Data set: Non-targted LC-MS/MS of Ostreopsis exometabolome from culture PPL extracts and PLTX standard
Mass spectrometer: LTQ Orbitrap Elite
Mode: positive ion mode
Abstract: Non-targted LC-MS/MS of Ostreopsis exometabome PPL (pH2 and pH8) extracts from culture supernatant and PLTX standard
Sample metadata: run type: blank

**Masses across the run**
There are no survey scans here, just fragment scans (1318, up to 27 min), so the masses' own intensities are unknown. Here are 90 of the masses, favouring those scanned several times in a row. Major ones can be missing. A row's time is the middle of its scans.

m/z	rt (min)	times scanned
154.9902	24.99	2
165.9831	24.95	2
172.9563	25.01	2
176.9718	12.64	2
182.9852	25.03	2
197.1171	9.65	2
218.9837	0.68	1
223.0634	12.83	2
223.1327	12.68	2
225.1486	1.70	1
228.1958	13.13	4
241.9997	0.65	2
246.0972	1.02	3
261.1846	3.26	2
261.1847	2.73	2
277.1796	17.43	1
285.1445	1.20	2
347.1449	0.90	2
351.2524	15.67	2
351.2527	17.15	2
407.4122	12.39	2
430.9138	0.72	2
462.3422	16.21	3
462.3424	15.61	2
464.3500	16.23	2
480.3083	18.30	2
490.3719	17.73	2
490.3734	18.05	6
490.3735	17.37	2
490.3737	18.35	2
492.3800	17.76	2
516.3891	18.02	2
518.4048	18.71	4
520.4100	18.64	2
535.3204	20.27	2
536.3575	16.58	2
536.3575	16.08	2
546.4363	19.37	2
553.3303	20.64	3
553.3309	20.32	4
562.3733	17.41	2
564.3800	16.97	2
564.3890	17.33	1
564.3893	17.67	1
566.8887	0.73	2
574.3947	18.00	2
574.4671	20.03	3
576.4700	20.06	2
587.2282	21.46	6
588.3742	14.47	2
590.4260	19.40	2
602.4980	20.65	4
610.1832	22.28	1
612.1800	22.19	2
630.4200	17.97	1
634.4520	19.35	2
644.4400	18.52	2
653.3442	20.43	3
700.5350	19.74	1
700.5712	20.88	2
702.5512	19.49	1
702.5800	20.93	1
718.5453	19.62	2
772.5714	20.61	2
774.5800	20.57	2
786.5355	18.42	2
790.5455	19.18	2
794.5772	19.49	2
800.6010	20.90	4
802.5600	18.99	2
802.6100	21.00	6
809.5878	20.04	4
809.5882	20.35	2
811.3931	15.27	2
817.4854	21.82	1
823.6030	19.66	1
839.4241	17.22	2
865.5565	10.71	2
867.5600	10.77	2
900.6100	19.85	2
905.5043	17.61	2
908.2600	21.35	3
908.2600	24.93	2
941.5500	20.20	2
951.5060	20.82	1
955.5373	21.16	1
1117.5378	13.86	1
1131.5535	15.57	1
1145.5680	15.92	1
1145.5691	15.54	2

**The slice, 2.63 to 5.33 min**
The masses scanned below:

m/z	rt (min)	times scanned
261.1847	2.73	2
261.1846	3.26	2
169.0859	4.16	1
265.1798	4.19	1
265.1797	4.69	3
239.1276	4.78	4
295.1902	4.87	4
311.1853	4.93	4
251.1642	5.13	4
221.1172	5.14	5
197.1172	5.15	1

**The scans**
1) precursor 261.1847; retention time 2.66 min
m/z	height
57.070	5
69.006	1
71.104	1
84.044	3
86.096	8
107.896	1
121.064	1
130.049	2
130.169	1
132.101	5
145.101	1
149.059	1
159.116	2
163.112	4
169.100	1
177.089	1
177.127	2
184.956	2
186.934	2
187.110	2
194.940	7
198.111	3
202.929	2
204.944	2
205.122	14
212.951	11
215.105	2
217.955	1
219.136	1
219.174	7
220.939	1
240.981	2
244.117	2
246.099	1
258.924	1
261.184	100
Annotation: Mass differences fit C2H2O to 219.174, C4H8 to 205.122. Small ions: 163.112 C11H15O+, 145.101 C11H13+, 121.064 C8H9O+, 86.096 C5H12N+, 57.070 C4H9+. Possible markers: 86.096 (leucine or isoleucine immonium).

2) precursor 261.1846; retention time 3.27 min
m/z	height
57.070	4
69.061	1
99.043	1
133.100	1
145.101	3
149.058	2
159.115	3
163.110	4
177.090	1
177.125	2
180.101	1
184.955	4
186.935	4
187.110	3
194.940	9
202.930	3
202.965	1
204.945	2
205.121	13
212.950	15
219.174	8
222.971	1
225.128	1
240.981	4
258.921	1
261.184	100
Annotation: Tentative composition C17H25O2+.

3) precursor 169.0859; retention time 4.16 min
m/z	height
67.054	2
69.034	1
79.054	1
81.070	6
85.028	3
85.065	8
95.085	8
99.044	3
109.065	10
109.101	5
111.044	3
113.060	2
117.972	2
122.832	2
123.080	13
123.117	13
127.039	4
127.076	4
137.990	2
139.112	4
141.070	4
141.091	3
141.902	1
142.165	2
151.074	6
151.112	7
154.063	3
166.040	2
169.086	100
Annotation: Likely formula C9H12O3 ([M+H]+, ion C9H13O3+). (p = 0.89).
Possible structures for C9H12O3 [M+H]+ (probability): Epoxyoxophorone, CC1(C)CC(=O)C2OC2(C)C1=O, p=20%; none of these, p=80%
Fragment ions: 67.054 C5H7+; 69.034 C4H5O+; 79.054 C6H7+; 81.070 C6H9+; 85.028 C4H5O2+; 85.065 C5H9O+; 95.085 C7H11+; 99.044 C5H7O2+; 109.065 C7H9O+; 111.044 C6H7O2+; 113.060 C6H9O2+; 123.080 C8H11O+; 127.039 C6H7O3+; 127.076 C7H11O2+; 141.091 C8H13O2+; 151.074 C9H11O2+; 154.063 C8H10O3+•; 169.086 precursor

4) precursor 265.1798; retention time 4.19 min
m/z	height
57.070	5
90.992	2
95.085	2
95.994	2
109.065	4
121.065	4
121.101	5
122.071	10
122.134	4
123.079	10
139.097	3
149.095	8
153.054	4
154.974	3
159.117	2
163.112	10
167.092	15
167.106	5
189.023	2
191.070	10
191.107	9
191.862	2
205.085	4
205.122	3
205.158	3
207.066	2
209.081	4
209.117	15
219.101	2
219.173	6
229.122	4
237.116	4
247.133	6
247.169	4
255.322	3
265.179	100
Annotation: Ion formula C16H25O3+; adduct and structure open.

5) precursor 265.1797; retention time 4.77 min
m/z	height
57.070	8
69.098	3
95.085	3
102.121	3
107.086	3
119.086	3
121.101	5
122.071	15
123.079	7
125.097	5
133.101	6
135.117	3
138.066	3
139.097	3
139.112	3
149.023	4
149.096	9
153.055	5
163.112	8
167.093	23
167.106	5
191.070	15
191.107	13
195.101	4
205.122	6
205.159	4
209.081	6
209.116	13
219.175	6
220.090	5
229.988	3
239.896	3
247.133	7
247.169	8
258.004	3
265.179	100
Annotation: Ion formula C16H25O3+; adduct and structure open. (p = 0.98).
Fragment ions: 57.070 C4H9+; 95.085 C7H11+; 107.086 C8H11+; 119.086 C9H11+; 121.101 C9H13+; 125.097 C8H13O+; 133.101 C10H13+; 135.117 C10H15+; 138.066 C8H10O2+•; 139.112 C9H15O+; 149.096 C10H13O+; 153.055 C8H9O3+; 163.112 C11H15O+; 167.106 C10H15O2+; 191.107 C12H15O2+; 195.101 C11H15O3+; 205.122 C13H17O2+; 205.159 C14H21O+; 209.116 C12H17O3+; 219.175 C15H23O+; 247.169 C16H23O2+; 265.179 precursor

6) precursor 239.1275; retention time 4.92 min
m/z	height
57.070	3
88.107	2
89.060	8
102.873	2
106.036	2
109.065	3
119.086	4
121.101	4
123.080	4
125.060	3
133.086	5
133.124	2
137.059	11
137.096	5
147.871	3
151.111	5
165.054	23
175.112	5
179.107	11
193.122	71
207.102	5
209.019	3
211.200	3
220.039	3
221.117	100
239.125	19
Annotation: Ion formula C13H19O4+; adduct and structure open. (p = 1.00).
Fragment ions: 89.060 C4H9O2+; 121.101 C9H13+; 123.080 C8H11O+; 133.086 C6H13O3+; 137.059 C8H9O2+; 137.096 C9H13O+; 151.111 C10H15O+; 165.054 C9H9O3+; 175.112 C12H15O+; 193.122 C12H17O2+; 207.102 C12H15O3+; 221.117 C13H17O3+; 239.125 precursor

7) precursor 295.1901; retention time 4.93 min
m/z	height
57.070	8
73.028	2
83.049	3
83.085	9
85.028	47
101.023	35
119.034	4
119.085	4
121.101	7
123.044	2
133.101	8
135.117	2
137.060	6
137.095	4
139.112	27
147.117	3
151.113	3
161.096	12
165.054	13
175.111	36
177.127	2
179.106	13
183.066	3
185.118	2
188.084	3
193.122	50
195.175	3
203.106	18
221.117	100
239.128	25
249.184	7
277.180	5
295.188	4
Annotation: Likely formula C17H26O4 ([M+H]+, ion C17H27O4+). (p = 0.87).
Fragment ions: 57.070 C4H9+; 83.085 C6H11+; 85.028 C4H5O2+; 101.023 C4H5O3+; 121.101 C9H13+; 133.101 C10H13+; 137.060 C8H9O2+; 139.112 C9H15O+; 161.096 C11H13O+; 165.054 C9H9O3+; 175.111 C12H15O+; 179.106 C11H15O2+; 193.122 C12H17O2+; 221.117 C13H17O3+; 239.128 C13H19O4+; 249.184 C16H25O2+; 295.188 precursor

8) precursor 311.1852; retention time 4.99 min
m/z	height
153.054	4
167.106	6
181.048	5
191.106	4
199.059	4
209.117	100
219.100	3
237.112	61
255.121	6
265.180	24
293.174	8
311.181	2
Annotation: Likely formula C17H26O5 ([M+H]+, ion C17H27O5+). (p = 0.91).
Fragment ions: 153.054 C8H9O3+; 167.106 C10H15O2+; 181.048 C9H9O4+; 191.106 C12H15O2+; 209.117 C12H17O3+; 237.112 C13H17O4+; 265.180 C16H25O3+; 293.174 C17H25O4+; 311.181 precursor

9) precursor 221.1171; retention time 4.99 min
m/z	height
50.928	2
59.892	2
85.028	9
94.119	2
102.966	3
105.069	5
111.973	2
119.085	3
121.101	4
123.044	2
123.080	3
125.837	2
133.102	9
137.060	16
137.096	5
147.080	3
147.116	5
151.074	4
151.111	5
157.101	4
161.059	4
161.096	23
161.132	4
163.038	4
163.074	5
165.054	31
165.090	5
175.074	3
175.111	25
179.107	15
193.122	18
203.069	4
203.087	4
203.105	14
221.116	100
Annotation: Ion formula C13H17O3+; adduct and structure open. (p = 1.00).
Fragment ions: 85.028 C4H5O2+; 105.069 C8H9+; 119.085 C9H11+; 121.101 C9H13+; 123.044 C7H7O2+; 123.080 C8H11O+; 133.102 C10H13+; 137.060 C8H9O2+; 137.096 C9H13O+; 147.080 C10H11O+; 147.116 C11H15+; 151.074 C9H11O2+; 151.111 C10H15O+; 157.101 C12H13+; 161.059 C10H9O2+; 161.096 C11H13O+; 163.038 C9H7O3+; 163.074 C10H11O2+; 165.054 C9H9O3+; 175.074 C11H11O2+; 175.111 C12H15O+; 179.107 C11H15O2+; 193.122 C12H17O2+; 203.105 C13H15O2+; 221.116 precursor

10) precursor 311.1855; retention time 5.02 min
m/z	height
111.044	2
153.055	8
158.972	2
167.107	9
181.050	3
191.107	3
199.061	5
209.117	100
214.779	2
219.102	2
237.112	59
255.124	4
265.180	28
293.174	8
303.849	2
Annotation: Likely formula C17H26O5 ([M+H]+, ion C17H27O5+). (p = 0.91).
Fragment ions: 153.055 C8H9O3+; 167.107 C10H15O2+; 209.117 C12H17O3+; 237.112 C13H17O4+; 265.180 C16H25O3+; 293.174 C17H25O4+

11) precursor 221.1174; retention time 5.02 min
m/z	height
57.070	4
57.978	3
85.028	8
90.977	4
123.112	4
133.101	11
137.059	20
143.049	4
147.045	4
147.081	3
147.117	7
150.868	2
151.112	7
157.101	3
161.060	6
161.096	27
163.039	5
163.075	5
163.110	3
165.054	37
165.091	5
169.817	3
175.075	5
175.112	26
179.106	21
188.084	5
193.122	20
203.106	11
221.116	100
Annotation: Ion formula C13H17O3+; adduct and structure open. (p = 1.00).
Fragment ions: 57.070 C4H9+; 85.028 C4H5O2+; 133.101 C10H13+; 137.059 C8H9O2+; 143.049 C10H7O+; 147.081 C10H11O+; 147.117 C11H15+; 157.101 C12H13+; 161.060 C10H9O2+; 161.096 C11H13O+; 163.039 C9H7O3+; 163.075 C10H11O2+; 165.054 C9H9O3+; 165.091 C10H13O2+; 175.075 C11H11O2+; 175.112 C12H15O+; 179.106 C11H15O2+; 188.084 C12H12O2+•; 193.122 C12H17O2+; 203.106 C13H15O2+; 221.116 precursor

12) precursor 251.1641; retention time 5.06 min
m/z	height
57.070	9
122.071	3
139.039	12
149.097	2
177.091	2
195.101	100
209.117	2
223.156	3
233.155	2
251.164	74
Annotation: [M+H]+ of C15H22O3; a weak lead is 3,5-Di-Tert-Butyl-4-Hydroxybenzoic Acid, CC(C)(C)c1cc(C(=O)O)cc(C(C)(C)C)c1O or something close to it. (p = 0.56). Class: Benzene and substituted derivatives.
Possible structures for C15H22O3 [M+H]+ (probability): 3,5-Di-Tert-Butyl-4-Hydroxybenzoic Acid, CC(C)(C)c1cc(C(=O)O)cc(C(C)(C)C)c1O, p=28%; none of these, p=72%
Fragment ions: 57.070 C4H9+; 139.039 C7H7O3+; 195.101 C11H15O3+; 251.164 precursor

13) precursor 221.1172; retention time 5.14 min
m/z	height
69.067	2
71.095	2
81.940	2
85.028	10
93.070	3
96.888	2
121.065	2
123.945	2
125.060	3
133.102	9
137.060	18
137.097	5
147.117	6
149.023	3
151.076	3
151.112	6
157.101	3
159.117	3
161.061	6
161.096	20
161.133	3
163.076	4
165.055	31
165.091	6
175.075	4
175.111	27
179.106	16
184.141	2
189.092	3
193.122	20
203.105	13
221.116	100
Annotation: Ion formula C13H17O3+; adduct and structure open. (p = 1.00).
Fragment ions: 85.028 C4H5O2+; 93.070 C7H9+; 121.065 C8H9O+; 125.060 C7H9O2+; 133.102 C10H13+; 137.060 C8H9O2+; 137.097 C9H13O+; 147.117 C11H15+; 149.023 C8H5O3+; 151.112 C10H15O+; 157.101 C12H13+; 159.117 C12H15+; 161.096 C11H13O+; 163.076 C10H11O2+; 165.055 C9H9O3+; 165.091 C10H13O2+; 175.075 C11H11O2+; 175.111 C12H15O+; 179.106 C11H15O2+; 193.122 C12H17O2+; 203.105 C13H15O2+; 221.116 precursor

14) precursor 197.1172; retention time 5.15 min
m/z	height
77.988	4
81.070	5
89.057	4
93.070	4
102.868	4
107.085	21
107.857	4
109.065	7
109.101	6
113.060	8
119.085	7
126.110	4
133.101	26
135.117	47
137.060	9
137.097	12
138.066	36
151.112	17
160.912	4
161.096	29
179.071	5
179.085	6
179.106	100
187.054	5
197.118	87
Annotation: Likely Loliolide, CC1(C)CC(O)CC2(C)OC(=O)C=C12 or a close isomer (C11H16O3, [M+H]+). (p = 0.82). Class: Benzofurans.
Possible structures for C11H16O3 [M+H]+ (probability): Loliolide, CC1(C)CC(O)CC2(C)OC(=O)C=C12, p=43%; none of these, p=57%
Fragment ions: 81.070 C6H9+; 93.070 C7H9+; 107.085 C8H11+; 109.065 C7H9O+; 109.101 C8H13+; 113.060 C6H9O2+; 119.085 C9H11+; 133.101 C10H13+; 135.117 C10H15+; 137.060 C8H9O2+; 137.097 C9H13O+; 138.066 C8H10O2+•; 151.112 C10H15O+; 161.096 C11H13O+; 179.106 C11H15O2+; 197.118 precursor

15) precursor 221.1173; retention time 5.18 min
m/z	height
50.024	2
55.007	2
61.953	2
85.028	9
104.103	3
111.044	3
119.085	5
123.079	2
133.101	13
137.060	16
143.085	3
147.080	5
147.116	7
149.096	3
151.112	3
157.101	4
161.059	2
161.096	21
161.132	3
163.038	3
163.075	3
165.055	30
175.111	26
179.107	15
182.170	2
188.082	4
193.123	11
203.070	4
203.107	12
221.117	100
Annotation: Ion formula C13H17O3+; adduct and structure open. (p = 1.00).
Fragment ions: 85.028 C4H5O2+; 111.044 C6H7O2+; 119.085 C9H11+; 133.101 C10H13+; 137.060 C8H9O2+; 143.085 C11H11+; 147.080 C10H11O+; 147.116 C11H15+; 149.096 C10H13O+; 151.112 C10H15O+; 157.101 C12H13+; 161.059 C10H9O2+; 161.096 C11H13O+; 163.038 C9H7O3+; 163.075 C10H11O2+; 165.055 C9H9O3+; 175.111 C12H15O+; 179.107 C11H15O2+; 188.082 C12H12O2+•; 193.123 C12H17O2+; 203.107 C13H15O2+; 221.117 precursor

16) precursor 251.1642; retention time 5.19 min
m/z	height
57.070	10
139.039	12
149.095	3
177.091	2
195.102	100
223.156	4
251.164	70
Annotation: Ion formula C15H23O3+; adduct and structure open. (p = 1.00).
Fragment ions: 57.070 C4H9+; 139.039 C7H7O3+; 195.102 C11H15O3+; 251.164 precursor

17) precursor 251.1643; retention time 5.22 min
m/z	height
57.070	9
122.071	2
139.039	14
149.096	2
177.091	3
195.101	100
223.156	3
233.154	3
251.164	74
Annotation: Ion formula C15H23O3+; adduct and structure open. (p = 1.00). Class: Benzene and substituted derivatives.
Fragment ions: 57.070 C4H9+; 139.039 C7H7O3+; 195.101 C11H15O3+; 251.164 precursor

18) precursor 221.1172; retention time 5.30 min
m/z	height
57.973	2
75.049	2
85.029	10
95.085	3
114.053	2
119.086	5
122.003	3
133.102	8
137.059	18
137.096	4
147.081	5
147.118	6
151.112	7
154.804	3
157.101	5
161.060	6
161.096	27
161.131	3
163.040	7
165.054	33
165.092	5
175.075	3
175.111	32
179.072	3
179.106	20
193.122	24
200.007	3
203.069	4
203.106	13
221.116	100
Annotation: Ion formula C13H17O3+; adduct and structure open. (p = 1.00).
Fragment ions: 85.029 C4H5O2+; 95.085 C7H11+; 119.086 C9H11+; 133.102 C10H13+; 137.059 C8H9O2+; 137.096 C9H13O+; 147.081 C10H11O+; 151.112 C10H15O+; 157.101 C12H13+; 161.060 C10H9O2+; 161.096 C11H13O+; 163.040 C9H7O3+; 165.054 C9H9O3+; 175.075 C11H11O2+; 175.111 C12H15O+; 179.106 C11H15O2+; 193.122 C12H17O2+; 203.106 C13H15O2+; 221.116 precursor

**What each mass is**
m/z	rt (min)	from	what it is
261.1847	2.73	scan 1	unknown
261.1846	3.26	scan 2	tentatively C17H25O2+
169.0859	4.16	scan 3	probably C9H12O3 [M+H]+
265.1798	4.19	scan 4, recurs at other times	probably C16H25O3+ (perhaps background, or a peak's tail)
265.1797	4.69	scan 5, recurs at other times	C16H25O3+ (perhaps background, or a peak's tail)
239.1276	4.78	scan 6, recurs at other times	C13H19O4+ (perhaps background, or a peak's tail)
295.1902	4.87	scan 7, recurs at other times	probably C17H26O4 [M+H]+ (perhaps background, or a peak's tail)
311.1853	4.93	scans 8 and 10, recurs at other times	probably C17H26O5 [M+H]+ (perhaps background, or a peak's tail)
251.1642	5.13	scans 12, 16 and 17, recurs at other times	tentatively 3,5-Di-Tert-Butyl-4-Hydroxybenzoic Acid or an isomer, C15H22O3 [M+H]+, usually a lab contaminant (perhaps background, or a peak's tail)
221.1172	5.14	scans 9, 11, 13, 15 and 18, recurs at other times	C13H17O3+ (perhaps background, or a peak's tail)
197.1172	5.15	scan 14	likely Loliolide or an isomer, C11H16O3 [M+H]+